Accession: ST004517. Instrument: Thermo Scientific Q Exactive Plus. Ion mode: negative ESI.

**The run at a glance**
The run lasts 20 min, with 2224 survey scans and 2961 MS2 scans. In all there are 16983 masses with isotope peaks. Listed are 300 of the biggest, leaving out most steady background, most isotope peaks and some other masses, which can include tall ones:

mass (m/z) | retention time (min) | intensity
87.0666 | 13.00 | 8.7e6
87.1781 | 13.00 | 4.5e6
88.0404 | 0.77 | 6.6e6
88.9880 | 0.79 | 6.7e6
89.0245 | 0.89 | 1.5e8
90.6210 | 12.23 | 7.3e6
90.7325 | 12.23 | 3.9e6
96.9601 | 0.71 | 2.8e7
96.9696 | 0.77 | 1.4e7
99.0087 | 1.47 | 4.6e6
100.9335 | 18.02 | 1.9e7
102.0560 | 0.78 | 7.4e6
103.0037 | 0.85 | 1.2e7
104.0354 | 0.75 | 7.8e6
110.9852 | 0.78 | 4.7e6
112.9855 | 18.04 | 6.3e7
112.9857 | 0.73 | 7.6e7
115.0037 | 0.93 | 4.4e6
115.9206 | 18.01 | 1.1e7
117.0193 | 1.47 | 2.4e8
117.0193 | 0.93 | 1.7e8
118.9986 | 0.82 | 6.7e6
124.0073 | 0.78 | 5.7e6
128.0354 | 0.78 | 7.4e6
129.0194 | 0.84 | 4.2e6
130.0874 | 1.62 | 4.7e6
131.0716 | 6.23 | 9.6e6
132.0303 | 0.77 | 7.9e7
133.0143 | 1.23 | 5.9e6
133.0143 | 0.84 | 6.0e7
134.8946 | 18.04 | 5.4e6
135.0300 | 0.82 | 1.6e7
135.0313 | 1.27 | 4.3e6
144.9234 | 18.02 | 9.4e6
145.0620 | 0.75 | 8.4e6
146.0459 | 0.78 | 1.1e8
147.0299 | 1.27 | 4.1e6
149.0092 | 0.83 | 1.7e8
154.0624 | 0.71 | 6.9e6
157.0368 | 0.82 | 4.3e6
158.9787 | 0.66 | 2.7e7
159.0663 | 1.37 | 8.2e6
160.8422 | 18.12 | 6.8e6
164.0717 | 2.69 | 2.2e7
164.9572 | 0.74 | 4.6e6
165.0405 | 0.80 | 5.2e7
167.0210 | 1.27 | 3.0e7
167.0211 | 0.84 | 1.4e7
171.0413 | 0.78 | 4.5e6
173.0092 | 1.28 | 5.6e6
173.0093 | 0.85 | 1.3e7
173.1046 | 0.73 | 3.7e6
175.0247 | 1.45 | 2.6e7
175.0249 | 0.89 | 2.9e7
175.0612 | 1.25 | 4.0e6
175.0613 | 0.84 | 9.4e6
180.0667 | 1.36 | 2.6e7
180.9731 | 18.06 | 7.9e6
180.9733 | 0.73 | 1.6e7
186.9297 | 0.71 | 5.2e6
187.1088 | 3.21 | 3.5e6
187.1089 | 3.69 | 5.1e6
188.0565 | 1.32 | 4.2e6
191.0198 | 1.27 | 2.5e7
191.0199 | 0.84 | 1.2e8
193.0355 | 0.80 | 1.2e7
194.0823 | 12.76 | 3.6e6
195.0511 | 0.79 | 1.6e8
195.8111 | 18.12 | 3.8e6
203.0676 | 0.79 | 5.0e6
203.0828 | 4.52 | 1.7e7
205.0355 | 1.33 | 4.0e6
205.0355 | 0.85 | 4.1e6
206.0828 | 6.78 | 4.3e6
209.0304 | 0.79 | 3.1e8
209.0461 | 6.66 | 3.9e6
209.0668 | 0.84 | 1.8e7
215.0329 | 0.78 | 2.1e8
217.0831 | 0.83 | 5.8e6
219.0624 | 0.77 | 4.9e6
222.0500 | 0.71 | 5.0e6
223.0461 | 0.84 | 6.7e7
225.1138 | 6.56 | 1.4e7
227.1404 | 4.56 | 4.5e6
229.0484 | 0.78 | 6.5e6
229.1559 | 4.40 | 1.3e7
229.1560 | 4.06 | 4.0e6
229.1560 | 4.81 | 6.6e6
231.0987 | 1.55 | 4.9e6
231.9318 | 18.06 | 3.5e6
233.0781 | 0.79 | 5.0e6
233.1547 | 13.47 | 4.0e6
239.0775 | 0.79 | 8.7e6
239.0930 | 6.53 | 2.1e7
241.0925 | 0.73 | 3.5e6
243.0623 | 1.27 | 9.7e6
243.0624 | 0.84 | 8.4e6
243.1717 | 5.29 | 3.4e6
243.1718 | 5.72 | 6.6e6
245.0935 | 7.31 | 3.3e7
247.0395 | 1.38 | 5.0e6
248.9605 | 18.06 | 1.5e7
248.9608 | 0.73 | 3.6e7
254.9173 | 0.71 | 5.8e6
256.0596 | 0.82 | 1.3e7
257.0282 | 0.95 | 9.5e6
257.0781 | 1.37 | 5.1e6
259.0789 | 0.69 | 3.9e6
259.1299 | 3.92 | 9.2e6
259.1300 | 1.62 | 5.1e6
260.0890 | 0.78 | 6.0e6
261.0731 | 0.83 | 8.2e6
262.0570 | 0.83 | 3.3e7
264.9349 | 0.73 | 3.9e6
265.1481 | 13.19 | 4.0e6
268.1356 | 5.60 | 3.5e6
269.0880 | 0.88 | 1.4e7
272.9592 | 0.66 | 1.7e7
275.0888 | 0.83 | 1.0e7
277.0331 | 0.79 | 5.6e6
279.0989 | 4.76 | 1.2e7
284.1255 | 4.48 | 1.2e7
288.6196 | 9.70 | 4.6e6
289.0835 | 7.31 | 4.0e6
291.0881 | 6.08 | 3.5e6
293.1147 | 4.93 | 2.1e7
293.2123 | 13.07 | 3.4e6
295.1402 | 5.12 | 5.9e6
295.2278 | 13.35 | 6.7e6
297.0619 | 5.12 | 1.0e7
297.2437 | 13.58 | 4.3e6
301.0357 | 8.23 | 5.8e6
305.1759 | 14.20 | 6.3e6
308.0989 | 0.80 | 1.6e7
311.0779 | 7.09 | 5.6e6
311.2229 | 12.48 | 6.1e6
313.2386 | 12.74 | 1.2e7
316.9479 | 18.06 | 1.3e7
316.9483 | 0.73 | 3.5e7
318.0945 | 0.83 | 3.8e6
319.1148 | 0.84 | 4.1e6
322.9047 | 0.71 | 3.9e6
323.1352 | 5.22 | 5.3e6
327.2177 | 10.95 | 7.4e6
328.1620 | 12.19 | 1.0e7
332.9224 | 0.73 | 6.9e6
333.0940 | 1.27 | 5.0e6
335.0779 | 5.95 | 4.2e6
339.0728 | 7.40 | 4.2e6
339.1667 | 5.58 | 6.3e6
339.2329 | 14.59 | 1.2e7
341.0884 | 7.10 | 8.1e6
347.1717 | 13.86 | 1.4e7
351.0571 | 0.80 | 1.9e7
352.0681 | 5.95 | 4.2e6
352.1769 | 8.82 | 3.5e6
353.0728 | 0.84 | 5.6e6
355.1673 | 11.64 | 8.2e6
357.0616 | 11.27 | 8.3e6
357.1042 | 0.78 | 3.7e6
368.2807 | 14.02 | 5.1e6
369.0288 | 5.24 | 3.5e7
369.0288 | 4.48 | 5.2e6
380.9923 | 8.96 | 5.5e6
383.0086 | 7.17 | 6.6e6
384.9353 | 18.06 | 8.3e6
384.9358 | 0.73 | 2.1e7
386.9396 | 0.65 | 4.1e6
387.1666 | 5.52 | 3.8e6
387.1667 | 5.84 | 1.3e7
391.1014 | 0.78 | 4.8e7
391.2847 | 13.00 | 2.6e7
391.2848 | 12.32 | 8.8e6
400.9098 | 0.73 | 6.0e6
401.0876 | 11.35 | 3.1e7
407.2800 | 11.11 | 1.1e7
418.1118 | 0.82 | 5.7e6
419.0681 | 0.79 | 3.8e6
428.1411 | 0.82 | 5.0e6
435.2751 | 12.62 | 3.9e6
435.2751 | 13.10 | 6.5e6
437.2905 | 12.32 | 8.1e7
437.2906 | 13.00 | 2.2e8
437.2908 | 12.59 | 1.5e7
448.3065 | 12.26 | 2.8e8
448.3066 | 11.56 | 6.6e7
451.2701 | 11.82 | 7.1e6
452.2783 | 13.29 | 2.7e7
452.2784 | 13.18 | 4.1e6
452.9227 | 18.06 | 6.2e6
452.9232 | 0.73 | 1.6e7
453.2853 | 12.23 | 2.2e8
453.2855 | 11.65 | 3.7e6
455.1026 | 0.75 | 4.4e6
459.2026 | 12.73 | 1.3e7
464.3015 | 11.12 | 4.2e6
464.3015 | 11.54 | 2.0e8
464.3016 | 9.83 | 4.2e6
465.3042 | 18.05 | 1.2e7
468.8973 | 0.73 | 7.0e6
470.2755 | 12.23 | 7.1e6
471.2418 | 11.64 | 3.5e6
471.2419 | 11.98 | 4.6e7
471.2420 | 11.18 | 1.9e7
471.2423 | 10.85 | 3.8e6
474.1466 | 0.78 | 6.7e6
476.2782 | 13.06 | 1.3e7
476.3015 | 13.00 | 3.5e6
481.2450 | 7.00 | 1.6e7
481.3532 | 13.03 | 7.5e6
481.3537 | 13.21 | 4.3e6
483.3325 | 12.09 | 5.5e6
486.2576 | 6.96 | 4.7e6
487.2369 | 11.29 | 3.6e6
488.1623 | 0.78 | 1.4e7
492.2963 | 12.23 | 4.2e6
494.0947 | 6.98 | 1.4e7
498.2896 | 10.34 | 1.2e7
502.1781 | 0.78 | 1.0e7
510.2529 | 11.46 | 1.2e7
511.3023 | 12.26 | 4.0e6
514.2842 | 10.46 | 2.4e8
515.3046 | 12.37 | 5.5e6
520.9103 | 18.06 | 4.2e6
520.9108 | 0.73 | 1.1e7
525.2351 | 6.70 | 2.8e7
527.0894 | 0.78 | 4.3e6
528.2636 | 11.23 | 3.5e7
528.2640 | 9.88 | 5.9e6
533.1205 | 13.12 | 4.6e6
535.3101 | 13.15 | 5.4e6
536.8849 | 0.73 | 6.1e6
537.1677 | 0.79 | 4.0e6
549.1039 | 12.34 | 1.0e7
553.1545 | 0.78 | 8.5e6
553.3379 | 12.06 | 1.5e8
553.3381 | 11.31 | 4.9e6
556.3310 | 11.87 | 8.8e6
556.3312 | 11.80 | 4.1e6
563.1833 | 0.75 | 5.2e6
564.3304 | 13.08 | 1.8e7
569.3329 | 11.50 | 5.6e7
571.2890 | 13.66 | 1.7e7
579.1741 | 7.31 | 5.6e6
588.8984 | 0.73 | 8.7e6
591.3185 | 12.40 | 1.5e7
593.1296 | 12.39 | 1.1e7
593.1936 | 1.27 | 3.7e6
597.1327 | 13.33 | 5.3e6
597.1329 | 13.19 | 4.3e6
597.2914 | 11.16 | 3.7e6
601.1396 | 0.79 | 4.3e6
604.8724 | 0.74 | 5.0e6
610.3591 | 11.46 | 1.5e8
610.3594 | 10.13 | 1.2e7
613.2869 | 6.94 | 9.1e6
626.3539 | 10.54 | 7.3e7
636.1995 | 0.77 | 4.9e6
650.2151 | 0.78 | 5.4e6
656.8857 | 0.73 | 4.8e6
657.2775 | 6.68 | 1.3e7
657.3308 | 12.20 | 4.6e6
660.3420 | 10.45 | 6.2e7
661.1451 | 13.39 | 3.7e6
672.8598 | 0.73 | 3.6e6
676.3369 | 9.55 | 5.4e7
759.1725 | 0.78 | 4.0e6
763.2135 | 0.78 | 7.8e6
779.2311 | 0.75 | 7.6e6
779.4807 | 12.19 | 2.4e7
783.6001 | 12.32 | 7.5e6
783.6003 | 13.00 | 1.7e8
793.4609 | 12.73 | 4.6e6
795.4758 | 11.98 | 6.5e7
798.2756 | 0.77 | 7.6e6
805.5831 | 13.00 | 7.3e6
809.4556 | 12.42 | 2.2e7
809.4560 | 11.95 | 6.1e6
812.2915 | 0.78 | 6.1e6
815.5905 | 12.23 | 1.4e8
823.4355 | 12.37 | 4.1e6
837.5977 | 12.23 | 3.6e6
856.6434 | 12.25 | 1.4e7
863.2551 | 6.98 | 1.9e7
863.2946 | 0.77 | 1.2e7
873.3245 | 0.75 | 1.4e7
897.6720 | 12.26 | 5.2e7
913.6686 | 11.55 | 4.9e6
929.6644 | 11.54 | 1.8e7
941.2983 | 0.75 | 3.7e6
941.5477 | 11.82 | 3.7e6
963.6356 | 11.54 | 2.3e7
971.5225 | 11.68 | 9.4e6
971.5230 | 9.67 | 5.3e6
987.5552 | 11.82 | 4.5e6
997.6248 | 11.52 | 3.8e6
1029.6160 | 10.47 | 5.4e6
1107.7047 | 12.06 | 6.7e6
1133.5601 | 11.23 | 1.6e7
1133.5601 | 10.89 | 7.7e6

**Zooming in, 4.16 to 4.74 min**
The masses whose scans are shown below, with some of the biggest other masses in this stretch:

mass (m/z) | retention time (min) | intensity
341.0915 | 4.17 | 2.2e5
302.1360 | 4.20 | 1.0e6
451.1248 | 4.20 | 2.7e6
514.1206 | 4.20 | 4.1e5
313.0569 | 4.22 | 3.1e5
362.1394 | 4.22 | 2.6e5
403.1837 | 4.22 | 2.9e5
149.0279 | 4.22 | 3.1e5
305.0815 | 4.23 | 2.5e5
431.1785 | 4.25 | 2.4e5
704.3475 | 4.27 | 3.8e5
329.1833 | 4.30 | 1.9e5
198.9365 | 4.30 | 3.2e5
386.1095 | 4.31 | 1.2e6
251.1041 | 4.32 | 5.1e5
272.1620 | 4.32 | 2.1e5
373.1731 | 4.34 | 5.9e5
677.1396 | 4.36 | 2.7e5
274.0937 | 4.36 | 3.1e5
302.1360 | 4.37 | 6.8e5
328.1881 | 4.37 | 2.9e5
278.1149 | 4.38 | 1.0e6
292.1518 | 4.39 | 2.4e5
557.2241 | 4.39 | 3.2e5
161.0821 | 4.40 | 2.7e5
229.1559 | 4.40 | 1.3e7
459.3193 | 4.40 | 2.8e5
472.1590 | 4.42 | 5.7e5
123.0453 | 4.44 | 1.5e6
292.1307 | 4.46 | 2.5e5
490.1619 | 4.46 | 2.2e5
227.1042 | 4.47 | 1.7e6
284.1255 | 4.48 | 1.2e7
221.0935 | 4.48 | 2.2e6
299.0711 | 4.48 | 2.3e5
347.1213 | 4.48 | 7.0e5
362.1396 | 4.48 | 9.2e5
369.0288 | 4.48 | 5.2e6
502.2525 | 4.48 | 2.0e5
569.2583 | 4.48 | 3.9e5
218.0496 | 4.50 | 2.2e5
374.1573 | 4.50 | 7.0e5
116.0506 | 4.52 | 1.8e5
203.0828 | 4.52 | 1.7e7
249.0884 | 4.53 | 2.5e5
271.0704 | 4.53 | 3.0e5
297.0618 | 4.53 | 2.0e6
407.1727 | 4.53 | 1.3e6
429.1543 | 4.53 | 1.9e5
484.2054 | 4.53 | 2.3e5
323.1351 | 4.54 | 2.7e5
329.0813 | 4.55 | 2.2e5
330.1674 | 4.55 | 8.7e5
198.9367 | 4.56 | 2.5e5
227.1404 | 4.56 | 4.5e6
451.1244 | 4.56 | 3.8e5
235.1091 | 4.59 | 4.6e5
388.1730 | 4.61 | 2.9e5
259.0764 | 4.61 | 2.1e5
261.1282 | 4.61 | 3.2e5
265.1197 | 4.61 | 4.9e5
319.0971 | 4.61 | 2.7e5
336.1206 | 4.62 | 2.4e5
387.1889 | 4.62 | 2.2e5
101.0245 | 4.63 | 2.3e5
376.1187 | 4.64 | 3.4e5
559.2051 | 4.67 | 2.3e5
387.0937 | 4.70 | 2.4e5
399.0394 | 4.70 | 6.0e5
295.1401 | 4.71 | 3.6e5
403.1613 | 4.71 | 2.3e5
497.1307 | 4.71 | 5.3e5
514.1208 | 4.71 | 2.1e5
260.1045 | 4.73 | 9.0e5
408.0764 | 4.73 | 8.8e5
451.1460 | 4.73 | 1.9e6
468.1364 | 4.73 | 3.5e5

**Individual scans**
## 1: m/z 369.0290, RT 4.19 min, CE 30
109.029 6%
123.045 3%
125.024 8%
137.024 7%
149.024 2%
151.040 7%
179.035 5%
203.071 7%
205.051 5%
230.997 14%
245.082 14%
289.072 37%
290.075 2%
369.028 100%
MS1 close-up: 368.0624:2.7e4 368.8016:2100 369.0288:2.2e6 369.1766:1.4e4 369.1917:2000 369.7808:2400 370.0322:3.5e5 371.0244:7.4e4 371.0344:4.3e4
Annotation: [M-H]- of C15H14O9S; a weak lead is Catechin 3'-sulfate, O=S(=O)(O)Oc1cc(C2Oc3cc(O)cc(O)c3CC2O)ccc1O or something close to it. Class: Flavonoids.
Annotated peaks: m/z 109.029 C6H5O2-; m/z 123.045 C7H7O2-; m/z 125.024 C6H5O3-; m/z 137.024 C7H5O3-; m/z 149.024 C8H5O3-; m/z 151.040 C8H7O3-; m/z 179.035 C9H7O4-; m/z 203.071 C12H11O3-; m/z 205.051 C11H9O4-; m/z 230.997 C8H7O6S-; m/z 245.082 C14H13O4-; m/z 289.072 C15H13O6- (SO3 lost); m/z 369.028 C15H13O9S- precursor

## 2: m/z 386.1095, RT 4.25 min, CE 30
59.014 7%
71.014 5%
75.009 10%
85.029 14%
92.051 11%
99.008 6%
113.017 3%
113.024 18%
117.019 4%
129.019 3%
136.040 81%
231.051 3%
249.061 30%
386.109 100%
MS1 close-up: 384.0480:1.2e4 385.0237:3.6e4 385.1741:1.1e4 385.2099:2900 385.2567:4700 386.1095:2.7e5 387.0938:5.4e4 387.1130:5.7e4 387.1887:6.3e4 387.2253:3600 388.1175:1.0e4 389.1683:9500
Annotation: The ion is C16H20NO10-. Class: Organooxygen compounds.
Annotated peaks: m/z 59.014 C2H3O2-; m/z 71.014 C3H3O2-; m/z 75.009 C2H3O3-; m/z 85.029 C4H5O2-; m/z 92.051 C6H6N-; m/z 99.008 C4H3O3-; m/z 113.024 C5H5O3-; m/z 117.019 C4H5O4-; m/z 136.040 C7H6NO2-; m/z 249.061 C9H13O8-; m/z 386.109 C16H20NO10- precursor

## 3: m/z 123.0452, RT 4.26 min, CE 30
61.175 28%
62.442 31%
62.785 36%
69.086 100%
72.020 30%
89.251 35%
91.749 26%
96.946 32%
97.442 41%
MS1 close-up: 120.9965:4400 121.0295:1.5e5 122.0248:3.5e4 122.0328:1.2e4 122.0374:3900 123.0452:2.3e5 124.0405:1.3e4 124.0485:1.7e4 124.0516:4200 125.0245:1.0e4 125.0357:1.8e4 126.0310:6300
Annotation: The ion is C7H7O2-. Much of the strong signal is not assigned to this ion.

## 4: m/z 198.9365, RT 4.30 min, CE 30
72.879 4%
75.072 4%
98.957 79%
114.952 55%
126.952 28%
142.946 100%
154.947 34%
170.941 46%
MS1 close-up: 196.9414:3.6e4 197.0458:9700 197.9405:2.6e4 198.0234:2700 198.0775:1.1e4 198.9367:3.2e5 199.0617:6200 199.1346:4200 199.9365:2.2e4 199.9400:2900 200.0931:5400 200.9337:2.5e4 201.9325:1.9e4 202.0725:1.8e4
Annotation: Reads as inorganic or metal-containing ion.

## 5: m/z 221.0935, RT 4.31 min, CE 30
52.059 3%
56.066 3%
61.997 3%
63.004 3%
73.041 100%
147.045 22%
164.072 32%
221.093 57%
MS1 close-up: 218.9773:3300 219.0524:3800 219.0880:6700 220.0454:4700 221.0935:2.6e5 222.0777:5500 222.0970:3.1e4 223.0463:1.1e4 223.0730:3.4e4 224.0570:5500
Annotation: The ion is C11H13N2O3-. Class: Carboxylic acids and derivatives.
Annotated peaks: m/z 73.041 C2H5N2O-; m/z 147.045 C9H7O2- (C2H6N2O lost); m/z 164.072 C9H10NO2- (C2H3NO lost); m/z 221.093 C11H13N2O3- precursor

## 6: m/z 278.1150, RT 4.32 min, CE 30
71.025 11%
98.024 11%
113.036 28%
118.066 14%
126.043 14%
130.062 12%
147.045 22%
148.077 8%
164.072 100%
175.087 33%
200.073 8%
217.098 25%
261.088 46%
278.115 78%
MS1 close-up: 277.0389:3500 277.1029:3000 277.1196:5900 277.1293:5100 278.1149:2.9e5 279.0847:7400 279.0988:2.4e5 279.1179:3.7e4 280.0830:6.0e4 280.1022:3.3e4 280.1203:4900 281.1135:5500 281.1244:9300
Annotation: [M-H]- of C13H17N3O4; probably asparaginyl-phenylalanine, NC(=O)CC(N)C(=O)NC(Cc1ccccc1)C(=O)O or a near isomer. Class: Carboxylic acids and derivatives.
Annotated peaks: m/z 71.025 C2H3N2O-; m/z 98.024 C4H4NO2-; m/z 113.036 C4H5N2O2-; m/z 118.066 C8H8N-; m/z 126.043 C5H6N2O2-•; m/z 130.062 C4H8N3O2-; m/z 147.045 C9H7O2-; m/z 148.077 C9H10NO-; m/z 164.072 C9H10NO2-; m/z 175.087 C10H11N2O-; m/z 200.073 C12H10NO2- (CH6N2O2 lost); m/z 217.098 C12H13N2O2- (CH3NO2 lost); m/z 261.088 C13H13N2O4- (NH3 lost); m/z 278.115 C13H16N3O4- precursor

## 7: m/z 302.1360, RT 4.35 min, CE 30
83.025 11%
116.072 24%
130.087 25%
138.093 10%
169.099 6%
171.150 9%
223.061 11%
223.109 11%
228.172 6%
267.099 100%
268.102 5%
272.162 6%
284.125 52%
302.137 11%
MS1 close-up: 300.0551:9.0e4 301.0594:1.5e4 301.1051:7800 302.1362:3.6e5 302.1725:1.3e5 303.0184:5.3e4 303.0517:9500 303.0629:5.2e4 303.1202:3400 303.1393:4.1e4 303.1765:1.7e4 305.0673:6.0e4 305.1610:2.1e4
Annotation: Likely formula C12H21N3O6 ([M-H]-, ion C12H20N3O6-). Class: Polypeptides.
Possible structures for C12H21N3O6 [M-H]- (probability): Asp-Gly-Leu, CC(C)CC(NC(=O)CNC(=O)C(N)CC(=O)O)C(=O)O 18%; Asp-Gly-Ile, CCC(C)C(NC(=O)CNC(=O)C(N)CC(=O)O)C(=O)O 8%; other 74%
Annotated peaks: m/z 83.025 C3H3N2O-; m/z 116.072 C5H10NO2-; m/z 130.087 C6H12NO2-; m/z 138.093 C8H12NO-; m/z 169.099 C8H13N2O2-; m/z 171.150 C9H19N2O-; m/z 223.061 C11H11O5-; m/z 223.109 C11H15N2O3- (CH5NO3 lost); m/z 267.099 C12H15N2O5- (H2O + NH3 lost); m/z 284.125 C12H18N3O5- (H2O lost); m/z 302.137 C12H20N3O6- precursor

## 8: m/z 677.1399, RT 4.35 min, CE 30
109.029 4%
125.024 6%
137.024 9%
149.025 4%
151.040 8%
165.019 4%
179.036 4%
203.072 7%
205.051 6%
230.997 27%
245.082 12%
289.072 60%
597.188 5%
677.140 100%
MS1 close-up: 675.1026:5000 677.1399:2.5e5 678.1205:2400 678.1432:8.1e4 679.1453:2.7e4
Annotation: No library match. Formula: undetermined. Fragments with one fitting formula: 125.024 C6H5O3-, 109.029 C6H5O2-.

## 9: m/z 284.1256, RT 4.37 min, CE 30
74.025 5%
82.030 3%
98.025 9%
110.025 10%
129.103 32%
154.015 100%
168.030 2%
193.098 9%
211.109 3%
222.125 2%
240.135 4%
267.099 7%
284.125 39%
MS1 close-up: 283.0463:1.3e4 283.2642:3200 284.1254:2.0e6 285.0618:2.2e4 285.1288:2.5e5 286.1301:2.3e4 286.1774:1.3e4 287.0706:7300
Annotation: Best ion formula, uncertain: C12H18N3O5-. Class: Carboxylic acids and derivatives.
Annotated peaks: m/z 74.025 C2H4NO2-; m/z 98.025 C4H4NO2-; m/z 110.025 C5H4NO2-; m/z 129.103 C6H13N2O-; m/z 154.015 C6H4NO4-; m/z 193.098 C10H13N2O2- (C2H5NO3 lost); m/z 240.135 C11H18N3O3- (CO2 lost); m/z 267.099 C12H15N2O5- (NH3 lost); m/z 284.125 C12H18N3O5- precursor

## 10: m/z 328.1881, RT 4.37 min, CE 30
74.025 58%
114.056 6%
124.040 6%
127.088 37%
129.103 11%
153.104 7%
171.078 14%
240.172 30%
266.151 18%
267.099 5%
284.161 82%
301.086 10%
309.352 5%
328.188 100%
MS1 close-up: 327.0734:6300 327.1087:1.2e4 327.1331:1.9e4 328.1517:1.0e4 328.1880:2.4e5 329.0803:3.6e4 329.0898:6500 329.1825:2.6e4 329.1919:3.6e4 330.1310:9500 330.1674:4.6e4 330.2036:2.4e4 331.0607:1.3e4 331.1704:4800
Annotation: Likely formula C15H27N3O5 ([M-H]-, ion C15H26N3O5-).
Possible structures for C15H27N3O5 [M-H]- (probability): Ile-Pro-Thr, CCC(C)C(N)C(=O)N1CCCC1C(=O)NC(C(=O)O)C(C)O 6%; Leu-Pro-Thr, CC(C)CC(N)C(=O)N1CCCC1C(=O)NC(C(=O)O)C(C)O 4%; other 90%
Annotated peaks: m/z 74.025 C2H4NO2-; m/z 114.056 C5H8NO2-; m/z 124.040 C6H6NO2-; m/z 127.088 C6H11N2O-; m/z 129.103 C6H13N2O-; m/z 153.104 C8H13N2O-; m/z 171.078 C7H11N2O3-; m/z 240.172 C12H22N3O2- (C3H4O3 lost); m/z 266.151 C13H20N3O3- (C2H6O2 lost); m/z 284.161 C13H22N3O4- (C2H4O lost); m/z 328.188 C15H26N3O5- precursor

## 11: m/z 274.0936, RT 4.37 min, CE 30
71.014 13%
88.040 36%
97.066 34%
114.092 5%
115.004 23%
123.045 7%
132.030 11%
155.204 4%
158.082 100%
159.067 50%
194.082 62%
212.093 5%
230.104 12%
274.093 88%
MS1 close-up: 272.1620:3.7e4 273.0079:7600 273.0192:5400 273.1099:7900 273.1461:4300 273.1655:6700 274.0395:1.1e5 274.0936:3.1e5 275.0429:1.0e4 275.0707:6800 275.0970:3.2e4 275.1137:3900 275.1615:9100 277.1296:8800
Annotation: The ion is C11H16NO7-. Class: Carboxylic acids and derivatives.
Annotated peaks: m/z 71.014 C3H3O2-; m/z 88.040 C3H6NO2-; m/z 97.066 C6H9O-; m/z 114.092 C6H12NO-; m/z 115.004 C4H3O4-; m/z 123.045 C7H7O2-; m/z 132.030 C4H6NO4-; m/z 158.082 C7H12NO3-; m/z 159.067 C7H11O4-; m/z 194.082 C10H12NO3- (CH4O4 lost); m/z 212.093 C10H14NO4- (CH2O3 lost); m/z 230.104 C10H16NO5- (CO2 lost); m/z 274.093 C11H16NO7- precursor

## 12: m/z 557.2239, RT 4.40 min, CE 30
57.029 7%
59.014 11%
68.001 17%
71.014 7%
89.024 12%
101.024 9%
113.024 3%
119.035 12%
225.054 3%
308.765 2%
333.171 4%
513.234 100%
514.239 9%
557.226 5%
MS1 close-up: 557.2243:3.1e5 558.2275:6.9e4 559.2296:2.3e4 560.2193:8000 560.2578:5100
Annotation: Best ion formula, uncertain: C26H37O13-.
Possible structures for C26H38O13 [M-H]- (probability): CC1=CC(OC2OC(CO)C(O)C(O)C2O)C(O)C2(C)C1CC1OC(=O)C(O)C3C(C)C(O)C4(O)OCC13C42 8%; CC1CC(OC2OC(CO)C(O)C(O)C2O)C(=O)C2(C(=O)O)C1CC1OC(=O)CC3C(C)C(O)C(O)C2C13C (in silico) 5%; other 87%
Annotated peaks: m/z 59.014 C2H3O2-; m/z 71.014 C3H3O2-; m/z 89.024 C3H5O3-; m/z 101.024 C4H5O3-; m/z 119.035 C4H7O4-; m/z 333.171 C19H25O5-; m/z 513.234 C25H37O11- (CO2 lost); m/z 557.226 C26H37O13- precursor

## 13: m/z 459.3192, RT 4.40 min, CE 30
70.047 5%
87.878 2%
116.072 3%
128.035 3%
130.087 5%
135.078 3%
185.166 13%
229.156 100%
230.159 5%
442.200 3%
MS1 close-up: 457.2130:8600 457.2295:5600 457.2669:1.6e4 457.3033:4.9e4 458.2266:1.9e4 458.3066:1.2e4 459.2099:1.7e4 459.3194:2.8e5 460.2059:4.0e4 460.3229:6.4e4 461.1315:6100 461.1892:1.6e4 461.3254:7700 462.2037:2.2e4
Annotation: Best ion formula, uncertain: C22H43N4O6-.
Annotated peaks: m/z 130.087 C6H12NO2-; m/z 185.166 C10H21N2O-; m/z 229.156 C11H21N2O3-

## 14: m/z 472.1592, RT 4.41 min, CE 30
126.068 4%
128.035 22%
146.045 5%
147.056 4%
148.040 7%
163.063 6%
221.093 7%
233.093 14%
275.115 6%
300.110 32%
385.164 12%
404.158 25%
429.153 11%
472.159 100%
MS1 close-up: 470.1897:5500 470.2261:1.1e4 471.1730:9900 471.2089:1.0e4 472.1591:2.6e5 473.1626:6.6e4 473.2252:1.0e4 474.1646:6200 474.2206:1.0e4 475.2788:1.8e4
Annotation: Likely formula C20H23N7O7 ([M-H]-, ion C20H22N7O7-). Class: Carboxylic acids and derivatives.
Possible structures for C20H23N7O7 [M-H]- (probability): N=c1nc(O)c2c([nH]1)N=CC(CNc1ccc(C(=O)NC(CCC(=O)O)C(=O)O)cc1)N2CO 14%; CN1C(=O)c2nc(N)nc(=O)n2CC1CNc1ccc(C(=O)NC(CCC(=O)O)C(=O)O)cc1 7%; Nc1nc(O)c2c(n1)NC(CNc1ccc(C(=O)NC(CCC(=O)O)C(=O)O)cc1)CN2C=O 4%; other 75%
Annotated peaks: m/z 126.068 C5H8N3O-; m/z 128.035 C5H6NO3-; m/z 146.045 C5H8NO4-; m/z 147.056 C8H7N2O-; m/z 148.040 C8H6NO2-; m/z 163.063 C7H7N4O-; m/z 221.093 C11H13N2O3-; m/z 233.093 C12H13N2O3-; m/z 275.115 C13H15N4O3-; m/z 385.164 C18H21N6O4- (C2HNO3 lost); m/z 404.158 C18H22N5O6- (C2N2O lost); m/z 429.153 C19H21N6O6- (HNCO lost); m/z 472.159 C20H22N7O7- precursor

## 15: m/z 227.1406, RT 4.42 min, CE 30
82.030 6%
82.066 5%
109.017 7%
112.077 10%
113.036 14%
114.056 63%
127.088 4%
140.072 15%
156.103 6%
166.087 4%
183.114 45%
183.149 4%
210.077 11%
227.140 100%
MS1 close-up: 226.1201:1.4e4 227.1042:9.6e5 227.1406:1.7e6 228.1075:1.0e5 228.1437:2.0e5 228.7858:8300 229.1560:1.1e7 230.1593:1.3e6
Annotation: Likely formula C11H20N2O3 ([M-H]-, ion C11H19N2O3-). Class: Carboxylic acids and derivatives.
Possible structures for C11H20N2O3 [M-H]- (probability): Leucylproline, CC(C)CC(N)C(=O)N1CCCC1C(=O)O 23%; H-Ile-Pro-OH, CCC(C)C(N)C(=O)N1CCCC1C(=O)O 8%; other 69%
Annotated peaks: m/z 82.030 C4H4NO-; m/z 82.066 C5H8N-; m/z 109.017 C5H3NO2-•; m/z 112.077 C6H10NO-; m/z 113.036 C4H5N2O2-; m/z 114.056 C5H8NO2-; m/z 127.088 C6H11N2O-; m/z 140.072 C7H10NO2- (C4H9NO lost); m/z 156.103 C8H14NO2- (C3H5NO lost); m/z 166.087 C9H12NO2- (C2H7NO lost); m/z 183.114 C9H15N2O2- (C2H4O lost); m/z 227.140 C11H19N2O3- precursor

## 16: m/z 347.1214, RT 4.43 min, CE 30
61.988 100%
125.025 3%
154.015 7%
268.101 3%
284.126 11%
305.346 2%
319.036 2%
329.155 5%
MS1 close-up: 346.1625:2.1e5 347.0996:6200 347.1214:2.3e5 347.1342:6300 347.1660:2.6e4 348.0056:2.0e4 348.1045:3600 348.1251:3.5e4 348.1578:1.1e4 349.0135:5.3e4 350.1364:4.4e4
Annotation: Elutes with scan 9, and the two masses fit one molecule, C12H19N3O5, as [M-H]- there and [M+NO3]- here. Going by this scan only: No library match. Tentative formulas, best first: C12H19N4O8- 0.89. Fragments with one fitting formula: 154.015 C6H4NO4-.

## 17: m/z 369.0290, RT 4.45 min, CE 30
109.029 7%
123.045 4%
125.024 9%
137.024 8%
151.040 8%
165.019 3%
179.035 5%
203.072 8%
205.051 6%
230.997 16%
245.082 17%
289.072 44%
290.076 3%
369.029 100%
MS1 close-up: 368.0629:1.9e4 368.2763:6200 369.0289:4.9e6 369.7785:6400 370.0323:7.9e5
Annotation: [M-H]- of C15H14O9S; a weak lead is Catechin 3'-sulfate, O=S(=O)(O)Oc1cc(C2Oc3cc(O)cc(O)c3CC2O)ccc1O or something close to it. Class: Flavonoids.
Annotated peaks: m/z 109.029 C6H5O2-; m/z 123.045 C7H7O2-; m/z 125.024 C6H5O3-; m/z 137.024 C7H5O3-; m/z 151.040 C8H7O3-; m/z 165.019 C8H5O4-; m/z 179.035 C9H7O4-; m/z 203.072 C12H11O3-; m/z 205.051 C11H9O4-; m/z 230.997 C8H7O6S-; m/z 245.082 C14H13O4-; m/z 289.072 C15H13O6- (SO3 lost); m/z 369.029 C15H13O9S- precursor

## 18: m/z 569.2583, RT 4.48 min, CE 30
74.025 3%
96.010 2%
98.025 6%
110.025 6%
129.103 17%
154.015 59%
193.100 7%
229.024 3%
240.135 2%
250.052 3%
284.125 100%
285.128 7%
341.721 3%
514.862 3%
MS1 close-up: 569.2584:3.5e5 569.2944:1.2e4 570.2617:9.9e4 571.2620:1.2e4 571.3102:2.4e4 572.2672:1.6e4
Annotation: Comes out with scan 9, and together they fit one molecule, C12H19N3O5, as [M-H]- there and [2M-H]- here. Without that clue: Possibly a dimer of the ion at 284.125. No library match. Formula: undetermined. Fragments with one fitting formula: 154.015 C6H4NO4-, 129.103 C6H13N2O-, 110.025 C5H4NO2-, 98.025 C4H4NO2-.

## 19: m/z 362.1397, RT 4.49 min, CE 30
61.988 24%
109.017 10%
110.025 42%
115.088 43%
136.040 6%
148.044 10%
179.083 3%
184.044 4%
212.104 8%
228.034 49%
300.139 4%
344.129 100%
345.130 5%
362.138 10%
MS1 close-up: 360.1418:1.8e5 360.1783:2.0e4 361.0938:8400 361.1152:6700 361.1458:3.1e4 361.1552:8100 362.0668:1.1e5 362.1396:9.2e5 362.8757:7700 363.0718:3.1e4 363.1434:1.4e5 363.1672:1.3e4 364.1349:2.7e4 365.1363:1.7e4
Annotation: The ion is C14H24N3O6S-.
Annotated peaks: m/z 109.017 C5H3NO2-•; m/z 110.025 C5H4NO2-; m/z 115.088 C5H11N2O-; m/z 136.040 C7H6NO2-; m/z 148.044 C5H10NO2S-; m/z 212.104 C9H14N3O3-; m/z 228.034 C9H10NO4S-; m/z 300.139 C13H22N3O3S- (CH2O3 lost); m/z 344.129 C14H22N3O5S- (H2O lost); m/z 362.138 C14H24N3O6S- precursor

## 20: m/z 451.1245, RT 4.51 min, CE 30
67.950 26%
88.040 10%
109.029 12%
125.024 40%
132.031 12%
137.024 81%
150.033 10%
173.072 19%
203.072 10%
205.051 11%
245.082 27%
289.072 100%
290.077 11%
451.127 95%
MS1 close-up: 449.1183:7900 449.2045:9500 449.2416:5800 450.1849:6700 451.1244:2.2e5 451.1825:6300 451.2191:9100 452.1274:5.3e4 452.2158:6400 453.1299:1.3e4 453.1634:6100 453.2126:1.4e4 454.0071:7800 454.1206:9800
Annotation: [M-H]- of C21H24O11; a weak lead is Catechin 7-O-glucopyranoside, OCC1OC(Oc2cc(O)c3c(c2)OC(c2ccc(O)c(O)c2)C(O)C3)C(O)C(O)C1O or something close to it.
Possible structures for C21H24O11 [M-H]- (probability): Catechin 7-O-glucopyranoside, OCC1OC(Oc2cc(O)c3c(c2)OC(c2ccc(O)c(O)c2)C(O)C3)C(O)C(O)C1O 36%; Catechin-5-O-glucoside, OCC1OC(Oc2cc(O)cc3c2CC(O)C(c2ccc(O)c(O)c2)O3)C(O)C(O)C1O 13%; Catechin 4'-O-glucopyranoside, OCC1OC(Oc2ccc(C3Oc4cc(O)cc(O)c4CC3O)cc2O)C(O)C(O)C1O 5%; Catechin 3'-glucoside, OCC1OC(Oc2cc(C3Oc4cc(O)cc(O)c4CC3O)ccc2O)C(O)C(O)C1O 4%; OCC1OC(CO)(OC2Cc3c(O)cc(O)cc3OC2c2ccc(O)c(O)c2)C(O)C1O 3%; other 39%
Annotated peaks: m/z 109.029 C6H5O2-; m/z 125.024 C6H5O3-; m/z 137.024 C7H5O3-; m/z 203.072 C12H11O3-; m/z 205.051 C11H9O4-; m/z 245.082 C14H13O4-; m/z 289.072 C15H13O6-; m/z 451.127 C21H23O11- precursor

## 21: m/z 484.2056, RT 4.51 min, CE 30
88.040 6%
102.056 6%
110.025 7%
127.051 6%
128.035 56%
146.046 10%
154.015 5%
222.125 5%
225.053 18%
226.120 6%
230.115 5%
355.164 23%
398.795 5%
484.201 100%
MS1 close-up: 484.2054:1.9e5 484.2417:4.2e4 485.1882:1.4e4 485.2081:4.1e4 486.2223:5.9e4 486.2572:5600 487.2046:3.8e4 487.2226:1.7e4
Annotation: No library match. Formula: undetermined. Losses from the precursor: C5H7NO3 to 355.164. Fragments with one fitting formula: 154.015 C6H4NO4-, 146.046 C5H8NO4-, 128.035 C5H6NO3-, 127.051 C5H7N2O2-, 110.025 C5H4NO2-, 102.056 C4H8NO2-, 88.040 C3H6NO2-.

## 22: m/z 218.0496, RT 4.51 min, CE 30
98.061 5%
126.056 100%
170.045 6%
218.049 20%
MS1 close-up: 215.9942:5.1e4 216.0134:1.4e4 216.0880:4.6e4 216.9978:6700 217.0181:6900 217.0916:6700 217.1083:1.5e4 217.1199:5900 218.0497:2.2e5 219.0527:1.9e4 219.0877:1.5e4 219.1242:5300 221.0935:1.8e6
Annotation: Likely formula C8H13NO4S ([M-H]-, ion C8H12NO4S-). Class: Carboxylic acids and derivatives.
Possible structures for C8H13NO4S [M-H]- (probability): CSCCC(=O)C(=O)NC(C)C(=O)O (in silico) 9%; 2-amino-7-methylsulfanyl-5,7-dioxoheptanoic acid, CSC(=O)CC(=O)CCC(N)C(=O)O 4%; other 87%
Annotated peaks: m/z 98.061 C5H8NO-; m/z 126.056 C6H8NO2- (C2H4O2S lost); m/z 218.049 C8H12NO4S- precursor

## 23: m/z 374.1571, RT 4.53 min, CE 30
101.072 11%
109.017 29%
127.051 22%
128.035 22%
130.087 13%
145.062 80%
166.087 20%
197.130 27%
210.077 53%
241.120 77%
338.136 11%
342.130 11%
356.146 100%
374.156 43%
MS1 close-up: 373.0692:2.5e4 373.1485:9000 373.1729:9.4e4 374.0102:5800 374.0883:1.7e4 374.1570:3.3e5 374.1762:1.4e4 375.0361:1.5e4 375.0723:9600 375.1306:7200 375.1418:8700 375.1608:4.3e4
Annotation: Likely formula C15H25N3O8 ([M-H]-, ion C15H24N3O8-). Class: Polypeptides.
Annotated peaks: m/z 101.072 C4H9N2O-; m/z 109.017 C5H3NO2-•; m/z 127.051 C5H7N2O2-; m/z 128.035 C5H6NO3-; m/z 130.087 C6H12NO2-; m/z 145.062 C5H9N2O3-; m/z 166.087 C9H12NO2-; m/z 197.130 C10H17N2O2-; m/z 210.077 C10H12NO4-; m/z 241.120 C11H17N2O4-; m/z 338.136 C15H20N3O6- (2 H2O lost); m/z 342.130 C14H20N3O7- (CH4O lost); m/z 356.146 C15H22N3O7- (H2O lost); m/z 374.156 C15H24N3O8- precursor

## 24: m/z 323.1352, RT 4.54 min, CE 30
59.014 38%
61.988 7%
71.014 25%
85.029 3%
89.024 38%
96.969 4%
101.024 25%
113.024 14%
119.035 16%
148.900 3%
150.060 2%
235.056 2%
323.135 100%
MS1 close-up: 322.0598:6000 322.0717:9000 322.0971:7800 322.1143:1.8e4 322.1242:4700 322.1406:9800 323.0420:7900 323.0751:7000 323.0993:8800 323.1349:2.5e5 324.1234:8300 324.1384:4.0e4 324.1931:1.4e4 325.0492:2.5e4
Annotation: The ion is C13H23O9-.
Annotated peaks: m/z 59.014 C2H3O2-; m/z 71.014 C3H3O2-; m/z 85.029 C4H5O2-; m/z 89.024 C3H5O3-; m/z 101.024 C4H5O3-; m/z 113.024 C5H5O3-; m/z 119.035 C4H7O4-; m/z 323.135 C13H23O9- precursor

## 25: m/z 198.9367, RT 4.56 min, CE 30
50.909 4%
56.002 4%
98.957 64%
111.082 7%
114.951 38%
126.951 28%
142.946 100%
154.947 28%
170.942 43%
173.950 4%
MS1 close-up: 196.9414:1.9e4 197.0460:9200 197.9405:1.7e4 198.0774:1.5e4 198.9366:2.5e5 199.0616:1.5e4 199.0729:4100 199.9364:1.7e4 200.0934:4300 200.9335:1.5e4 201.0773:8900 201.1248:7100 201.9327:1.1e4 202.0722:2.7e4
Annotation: Reads as inorganic or metal-containing ion.

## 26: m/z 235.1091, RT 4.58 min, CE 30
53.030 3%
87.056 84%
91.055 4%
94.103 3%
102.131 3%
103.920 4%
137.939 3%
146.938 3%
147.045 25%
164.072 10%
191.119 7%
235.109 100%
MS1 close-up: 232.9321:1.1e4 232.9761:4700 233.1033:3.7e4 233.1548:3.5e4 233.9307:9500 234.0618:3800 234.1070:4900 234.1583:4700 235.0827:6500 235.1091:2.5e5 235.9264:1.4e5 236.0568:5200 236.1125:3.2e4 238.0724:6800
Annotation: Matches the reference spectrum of Ala-phe. Formula C12H16N2O3, ion [M-H]-, structure CC(N)C(=O)NC(Cc1ccccc1)C(=O)O.
Annotated peaks: m/z 87.056 C3H7N2O-; m/z 91.055 C7H7- (*Cc1ccccc1); m/z 147.045 C9H7O2- (*C(Cc1ccccc1)C(=O)O); m/z 164.072 C9H10NO2- (*NC(Cc1ccccc1)C(=O)O); m/z 191.119 C11H15N2O- (CO2 lost); m/z 235.109 C12H15N2O3- precursor

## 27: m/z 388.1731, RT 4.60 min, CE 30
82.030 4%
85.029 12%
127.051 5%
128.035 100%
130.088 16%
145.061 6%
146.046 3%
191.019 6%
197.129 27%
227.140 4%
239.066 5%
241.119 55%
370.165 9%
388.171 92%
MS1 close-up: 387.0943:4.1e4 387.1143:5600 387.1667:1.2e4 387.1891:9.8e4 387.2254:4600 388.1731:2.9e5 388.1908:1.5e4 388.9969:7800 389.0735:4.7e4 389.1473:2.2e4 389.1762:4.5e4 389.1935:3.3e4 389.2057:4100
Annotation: [M-H]- of C16H27N3O8; a weak lead is CC(C)CC(NC(=O)CCC(N)C(=O)O)C(=O)NC(CCC(=O)O)C(=O)O or something close to it. Class: Carboxylic acids and derivatives.
Annotated peaks: m/z 82.030 C4H4NO-; m/z 85.029 C4H5O2-; m/z 127.051 C5H7N2O2-; m/z 128.035 C5H6NO3-; m/z 130.088 C6H12NO2-; m/z 145.061 C5H9N2O3-; m/z 191.019 C6H7O7-; m/z 197.129 C10H17N2O2-; m/z 239.066 C10H11N2O5-; m/z 241.119 C11H17N2O4-; m/z 388.171 C16H26N3O8- precursor

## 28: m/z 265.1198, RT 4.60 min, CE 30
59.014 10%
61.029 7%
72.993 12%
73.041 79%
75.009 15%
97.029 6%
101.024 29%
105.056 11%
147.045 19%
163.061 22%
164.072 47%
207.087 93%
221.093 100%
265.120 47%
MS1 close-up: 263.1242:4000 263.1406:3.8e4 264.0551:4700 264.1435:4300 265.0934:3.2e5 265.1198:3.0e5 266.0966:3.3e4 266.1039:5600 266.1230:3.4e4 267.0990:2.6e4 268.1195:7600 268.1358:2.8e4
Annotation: [M-H]- of C13H18N2O4; probably H-Thr-Phe-OH, CC(O)C(N)C(=O)NC(Cc1ccccc1)C(=O)O or a near isomer. The spectrum may be mixed.
Annotated peaks: m/z 59.014 C2H3O2-; m/z 61.029 C2H5O2-; m/z 72.993 C2HO3-; m/z 73.041 C2H5N2O-; m/z 75.009 C2H3O3-; m/z 97.029 C5H5O2-; m/z 101.024 C4H5O3-; m/z 105.056 C4H9O3-; m/z 147.045 C9H7O2-; m/z 164.072 C9H10NO2-; m/z 221.093 C11H13N2O3- (C2H4O lost); m/z 265.120 C13H17N2O4- precursor

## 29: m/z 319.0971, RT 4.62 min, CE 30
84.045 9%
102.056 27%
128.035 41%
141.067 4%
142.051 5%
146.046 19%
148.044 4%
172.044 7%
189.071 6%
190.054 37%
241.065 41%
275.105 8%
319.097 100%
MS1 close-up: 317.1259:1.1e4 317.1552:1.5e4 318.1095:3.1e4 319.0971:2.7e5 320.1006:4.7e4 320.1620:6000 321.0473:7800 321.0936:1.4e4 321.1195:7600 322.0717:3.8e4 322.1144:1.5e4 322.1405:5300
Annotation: The ion is C12H19N2O6S-. Class: Carboxylic acids and derivatives.
Annotated peaks: m/z 84.045 C4H6NO-; m/z 102.056 C4H8NO2-; m/z 128.035 C5H6NO3-; m/z 141.067 C6H9N2O2-; m/z 142.051 C6H8NO3-; m/z 146.046 C5H8NO4-; m/z 148.044 C5H10NO2S-; m/z 172.044 C7H10NO2S-; m/z 189.071 C7H13N2O2S-; m/z 190.054 C7H12NO3S-; m/z 241.065 C10H13N2O3S- (C2H6O3 lost); m/z 319.097 C12H19N2O6S- precursor

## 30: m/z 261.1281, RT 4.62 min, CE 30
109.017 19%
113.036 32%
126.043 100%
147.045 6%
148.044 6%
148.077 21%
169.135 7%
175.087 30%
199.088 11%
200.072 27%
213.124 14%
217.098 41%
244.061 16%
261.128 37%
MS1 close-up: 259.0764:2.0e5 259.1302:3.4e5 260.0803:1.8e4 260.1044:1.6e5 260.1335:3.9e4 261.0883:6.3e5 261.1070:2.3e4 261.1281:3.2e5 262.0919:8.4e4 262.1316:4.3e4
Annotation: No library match. Formula: undetermined. Fragments with one fitting formula: 169.135 C9H17N2O-, 113.036 C4H5N2O2-. The spectrum may be mixed.

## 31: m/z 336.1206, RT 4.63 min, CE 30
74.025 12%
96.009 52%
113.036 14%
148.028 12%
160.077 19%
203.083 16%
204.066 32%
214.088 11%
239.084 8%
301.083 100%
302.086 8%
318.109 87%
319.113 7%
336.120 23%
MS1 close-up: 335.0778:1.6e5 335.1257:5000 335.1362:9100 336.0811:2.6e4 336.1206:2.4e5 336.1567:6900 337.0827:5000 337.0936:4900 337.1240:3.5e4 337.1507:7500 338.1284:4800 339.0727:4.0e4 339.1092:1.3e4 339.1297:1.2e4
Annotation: [M-H]- of C15H19N3O6; probably Asp-Phe-Gly, NC(CC(=O)O)C(=O)NC(Cc1ccccc1)C(=O)NCC(=O)O or a near isomer.
Annotated peaks: m/z 74.025 C2H4NO2-; m/z 96.009 C4H2NO2-; m/z 113.036 C4H5N2O2-; m/z 148.028 C7H4N2O2-•; m/z 160.077 C10H10NO-; m/z 203.083 C11H11N2O2-; m/z 204.066 C11H10NO3-; m/z 214.088 C13H12NO2-; m/z 301.083 C15H13N2O5- (H2O + NH3 lost); m/z 318.109 C15H16N3O5- (H2O lost); m/z 336.120 C15H18N3O6- precursor

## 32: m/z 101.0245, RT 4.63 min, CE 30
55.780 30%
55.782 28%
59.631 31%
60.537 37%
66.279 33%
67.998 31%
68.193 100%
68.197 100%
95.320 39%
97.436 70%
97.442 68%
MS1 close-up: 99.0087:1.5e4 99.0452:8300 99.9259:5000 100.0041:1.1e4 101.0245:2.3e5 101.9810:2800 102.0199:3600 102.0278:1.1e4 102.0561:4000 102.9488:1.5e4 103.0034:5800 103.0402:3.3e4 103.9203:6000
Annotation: Best ion formula, uncertain: C4H5O3-. A better scan would help confirm this. Much of the strong signal is not assigned to this ion.

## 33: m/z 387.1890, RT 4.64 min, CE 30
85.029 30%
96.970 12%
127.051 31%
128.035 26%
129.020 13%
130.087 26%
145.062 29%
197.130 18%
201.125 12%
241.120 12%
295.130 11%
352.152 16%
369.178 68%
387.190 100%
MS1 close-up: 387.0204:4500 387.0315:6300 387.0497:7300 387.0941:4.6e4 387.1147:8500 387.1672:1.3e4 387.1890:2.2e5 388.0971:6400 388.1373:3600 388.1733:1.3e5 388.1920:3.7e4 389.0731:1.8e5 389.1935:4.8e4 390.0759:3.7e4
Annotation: Best ion formula, uncertain: C16H27N4O7-.
Possible structures for C16H28N4O7 [M-H]- (probability): Leu-Glu-Gln, CC(C)CC(N)C(=O)NC(CCC(=O)O)C(=O)NC(CCC(N)=O)C(=O)O 15%; Ile-Glu-Gln, CCC(C)C(N)C(=O)NC(CCC(=O)O)C(=O)NC(CCC(N)=O)C(=O)O 11%; CC(C)CC(NC(=O)C(N)CCC(=O)NC(CCC(N)=O)C(=O)O)C(=O)O (in silico) 3%; other 71%
Annotated peaks: m/z 85.029 C4H5O2-; m/z 127.051 C5H7N2O2-; m/z 128.035 C5H6NO3-; m/z 129.020 C5H5O4-; m/z 130.087 C6H12NO2-; m/z 145.062 C5H9N2O3-; m/z 197.130 C10H17N2O2-; m/z 201.125 C9H17N2O3-; m/z 241.120 C11H17N2O4-; m/z 295.130 C14H19N2O5- (C2H8N2O2 lost); m/z 352.152 C16H22N3O6- (H2O + NH3 lost); m/z 369.178 C16H25N4O6- (H2O lost); m/z 387.190 C16H27N4O7- precursor

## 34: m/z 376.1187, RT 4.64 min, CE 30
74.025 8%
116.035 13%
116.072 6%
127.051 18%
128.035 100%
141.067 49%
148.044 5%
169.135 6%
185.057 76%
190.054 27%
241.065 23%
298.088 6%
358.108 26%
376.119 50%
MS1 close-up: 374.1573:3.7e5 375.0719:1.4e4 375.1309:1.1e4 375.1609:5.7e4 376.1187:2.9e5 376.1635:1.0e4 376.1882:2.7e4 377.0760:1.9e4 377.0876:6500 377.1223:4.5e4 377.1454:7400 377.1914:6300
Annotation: Best ion formula, uncertain: C14H22N3O7S-.
Annotated peaks: m/z 74.025 C2H4NO2-; m/z 116.035 C4H6NO3-; m/z 116.072 C5H10NO2-; m/z 127.051 C5H7N2O2-; m/z 128.035 C5H6NO3-; m/z 141.067 C6H9N2O2-; m/z 148.044 C5H10NO2S-; m/z 169.135 C9H17N2O-; m/z 185.057 C7H9N2O4-; m/z 190.054 C7H12NO3S-; m/z 241.065 C10H13N2O3S-; m/z 358.108 C14H20N3O6S- (H2O lost); m/z 376.119 C14H22N3O7S- precursor

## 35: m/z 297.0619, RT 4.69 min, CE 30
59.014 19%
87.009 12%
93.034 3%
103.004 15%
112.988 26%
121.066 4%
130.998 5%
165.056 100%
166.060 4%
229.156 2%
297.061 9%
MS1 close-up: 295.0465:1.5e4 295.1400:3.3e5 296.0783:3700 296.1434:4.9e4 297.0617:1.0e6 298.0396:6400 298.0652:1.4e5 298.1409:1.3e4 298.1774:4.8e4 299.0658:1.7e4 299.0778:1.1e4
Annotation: Likely formula C13H14O8 ([M-H]-, ion C13H13O8-).
Possible structures for C13H14O8 [M-H]- (probability): O=C(CCc1ccc(O)cc1)OC(C(=O)O)C(O)C(=O)O (in silico) 12%; other 88%
Annotated peaks: m/z 59.014 C2H3O2-; m/z 87.009 C3H3O3-; m/z 103.004 C3H3O4-; m/z 112.988 C4HO4-; m/z 130.998 C4H3O5-; m/z 165.056 C9H9O3-; m/z 297.061 C13H13O8- precursor

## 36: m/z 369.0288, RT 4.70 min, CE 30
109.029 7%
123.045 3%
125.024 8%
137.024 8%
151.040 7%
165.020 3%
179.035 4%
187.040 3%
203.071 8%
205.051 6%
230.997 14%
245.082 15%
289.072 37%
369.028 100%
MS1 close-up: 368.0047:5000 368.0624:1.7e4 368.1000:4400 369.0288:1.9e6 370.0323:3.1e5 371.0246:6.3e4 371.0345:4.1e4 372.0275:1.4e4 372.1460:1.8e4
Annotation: [M-H]- of C15H14O9S; a weak lead is Catechin 3'-sulfate, O=S(=O)(O)Oc1cc(C2Oc3cc(O)cc(O)c3CC2O)ccc1O or something close to it. Class: Flavonoids.
Annotated peaks: m/z 109.029 C6H5O2-; m/z 123.045 C7H7O2-; m/z 125.024 C6H5O3-; m/z 137.024 C7H5O3-; m/z 151.040 C8H7O3-; m/z 165.020 C8H5O4-; m/z 179.035 C9H7O4-; m/z 187.040 C11H7O3-; m/z 203.071 C12H11O3-; m/z 205.051 C11H9O4-; m/z 230.997 C8H7O6S-; m/z 245.082 C14H13O4-; m/z 289.072 C15H13O6- (SO3 lost); m/z 369.028 C15H13O9S- precursor

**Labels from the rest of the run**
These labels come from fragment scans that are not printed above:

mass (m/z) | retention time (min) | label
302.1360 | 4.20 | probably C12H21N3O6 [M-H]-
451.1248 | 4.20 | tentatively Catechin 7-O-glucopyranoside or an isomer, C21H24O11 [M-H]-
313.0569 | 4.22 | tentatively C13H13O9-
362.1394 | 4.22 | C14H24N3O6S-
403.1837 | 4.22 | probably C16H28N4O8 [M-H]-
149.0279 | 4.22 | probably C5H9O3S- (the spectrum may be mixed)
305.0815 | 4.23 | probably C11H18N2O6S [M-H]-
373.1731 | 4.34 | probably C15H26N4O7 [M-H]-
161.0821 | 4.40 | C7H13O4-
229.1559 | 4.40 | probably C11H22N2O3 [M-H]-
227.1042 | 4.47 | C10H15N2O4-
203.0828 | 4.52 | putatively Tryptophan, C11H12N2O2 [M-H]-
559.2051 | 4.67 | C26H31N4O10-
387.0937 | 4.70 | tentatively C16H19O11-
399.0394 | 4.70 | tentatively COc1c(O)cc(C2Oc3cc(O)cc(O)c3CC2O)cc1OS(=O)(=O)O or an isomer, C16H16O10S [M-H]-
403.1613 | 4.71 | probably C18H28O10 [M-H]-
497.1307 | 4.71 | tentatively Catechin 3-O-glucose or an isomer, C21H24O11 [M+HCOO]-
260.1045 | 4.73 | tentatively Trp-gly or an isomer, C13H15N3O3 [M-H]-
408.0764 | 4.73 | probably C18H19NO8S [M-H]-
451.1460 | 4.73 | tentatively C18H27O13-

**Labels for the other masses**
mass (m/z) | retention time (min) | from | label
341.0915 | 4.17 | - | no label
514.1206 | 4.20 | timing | probably [M+NO3]- of the molecule that gives 451.1248 (tentatively Catechin 7-O-glucopyranoside or an isomer)
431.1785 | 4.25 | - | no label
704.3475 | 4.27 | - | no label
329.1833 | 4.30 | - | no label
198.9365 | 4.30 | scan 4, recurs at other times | probably an inorganic or metal-containing ion (perhaps background, or a peak's tail)
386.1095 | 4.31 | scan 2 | C16H20NO10-
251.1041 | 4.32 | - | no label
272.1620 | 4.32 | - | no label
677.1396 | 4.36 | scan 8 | no label
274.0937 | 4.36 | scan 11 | C11H16NO7-
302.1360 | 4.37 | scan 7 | probably C12H21N3O6 [M-H]-
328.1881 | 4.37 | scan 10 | probably C15H27N3O5 [M-H]-
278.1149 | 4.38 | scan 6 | likely asparaginyl-phenylalanine or an isomer, C13H17N3O4 [M-H]-
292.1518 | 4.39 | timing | probably [M+NO3]- of the molecule that gives 229.1559 (C11H22N2O3)
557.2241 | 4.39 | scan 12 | tentatively C26H37O13-
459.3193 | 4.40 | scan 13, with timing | probably [2M-H]- of the molecule that gives 229.1559 (C11H22N2O3)
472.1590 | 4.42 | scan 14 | probably C20H23N7O7 [M-H]-
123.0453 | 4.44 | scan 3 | probably C7H7O2- (the spectrum may be mixed)
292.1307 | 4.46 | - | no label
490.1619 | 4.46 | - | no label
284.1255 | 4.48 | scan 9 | tentatively C12H18N3O5-, which with 347.1213 and 569.2583 fits [M-H]- of C12H19N3O5
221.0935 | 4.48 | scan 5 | C11H13N2O3-
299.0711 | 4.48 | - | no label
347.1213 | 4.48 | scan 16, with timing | probably [M+NO3]- of the molecule that gives 284.1255 (tentatively C12H19N3O5)
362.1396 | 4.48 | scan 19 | C14H24N3O6S-
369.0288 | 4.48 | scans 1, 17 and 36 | tentatively Catechin 3'-sulfate or an isomer, C15H14O9S [M-H]-
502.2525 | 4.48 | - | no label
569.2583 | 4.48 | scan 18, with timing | probably [2M-H]- of the molecule that gives 284.1255 (tentatively C12H19N3O5)
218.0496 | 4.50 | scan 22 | probably C8H13NO4S [M-H]-
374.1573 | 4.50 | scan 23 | probably C15H25N3O8 [M-H]-
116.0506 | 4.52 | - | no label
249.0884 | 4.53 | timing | probably [M+HCOO]- of the molecule that gives 203.0828 (putatively Tryptophan)
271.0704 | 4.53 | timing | probably [M-H+HCOONa]- of the molecule that gives 203.0828 (putatively Tryptophan)
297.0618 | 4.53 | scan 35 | probably C13H14O8 [M-H]-
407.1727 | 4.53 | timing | probably [2M-H]- of the molecule that gives 203.0828 (putatively Tryptophan)
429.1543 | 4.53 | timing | probably [2M+Na-2H]- of the molecule that gives 203.0828 (putatively Tryptophan)
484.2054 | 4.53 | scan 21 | no label
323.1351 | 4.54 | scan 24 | C13H23O9-
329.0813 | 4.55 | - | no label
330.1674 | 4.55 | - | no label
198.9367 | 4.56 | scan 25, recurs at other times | probably an inorganic or metal-containing ion (perhaps background, or a peak's tail)
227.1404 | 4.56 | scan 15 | probably C11H20N2O3 [M-H]-
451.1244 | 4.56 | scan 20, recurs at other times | tentatively Catechin 7-O-glucopyranoside or an isomer, C21H24O11 [M-H]- (perhaps background, or a peak's tail)
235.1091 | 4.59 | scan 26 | putatively Ala-phe, C12H16N2O3 [M-H]-
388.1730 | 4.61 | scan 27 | tentatively CC(C)CC(NC(=O)CCC(N)C(=O)O)C(=O)NC(CCC(=O)O)C(=O)O or an isomer, C16H27N3O8 [M-H]-
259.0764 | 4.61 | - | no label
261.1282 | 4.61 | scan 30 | no label
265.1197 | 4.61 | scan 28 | likely H-Thr-Phe-OH or an isomer, C13H18N2O4 [M-H]- (the spectrum may be mixed)
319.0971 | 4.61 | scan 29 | C12H19N2O6S-
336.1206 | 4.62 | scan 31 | likely Asp-Phe-Gly or an isomer, C15H19N3O6 [M-H]-
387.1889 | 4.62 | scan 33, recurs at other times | tentatively C16H27N4O7- (perhaps background, or a peak's tail)
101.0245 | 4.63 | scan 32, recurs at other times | tentatively C4H5O3- (the spectrum may be mixed) (perhaps background, or a peak's tail)
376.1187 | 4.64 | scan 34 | tentatively C14H22N3O7S-
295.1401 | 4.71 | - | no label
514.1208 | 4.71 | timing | probably [M+NO3]- of the molecule that gives 497.1307 (tentatively Catechin 3-O-glucose or an isomer)
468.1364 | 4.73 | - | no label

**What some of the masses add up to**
- At 4.20 min, 2 masses probably come from one molecule, tentatively Catechin 7-O-glucopyranoside or an isomer (C21H24O11): 451.1248 [M-H]- and 514.1206 [M+NO3]-.
- At 4.40 min, 3 masses probably come from one molecule, C11H22N2O3: 229.1559 [M-H]-, 292.1518 [M+NO3]- and 459.3193 [2M-H]-.
- At 4.48 min, 3 masses probably come from one molecule, C12H19N3O5: 284.1255 [M-H]-, 347.1213 [M+NO3]- and 569.2583 [2M-H]-.
- At 4.52 min, 5 masses probably come from one molecule, putatively Tryptophan (C11H12N2O2): 203.0828 [M-H]-, 249.0884 [M+HCOO]-, 271.0704 [M-H+HCOONa]-, 407.1727 [2M-H]- and 429.1543 [2M+Na-2H]-.
- At 4.71 min, 2 masses probably come from one molecule, tentatively Catechin 3-O-glucose or an isomer (C21H24O11): 497.1307 [M+HCOO]- and 514.1208 [M+NO3]-.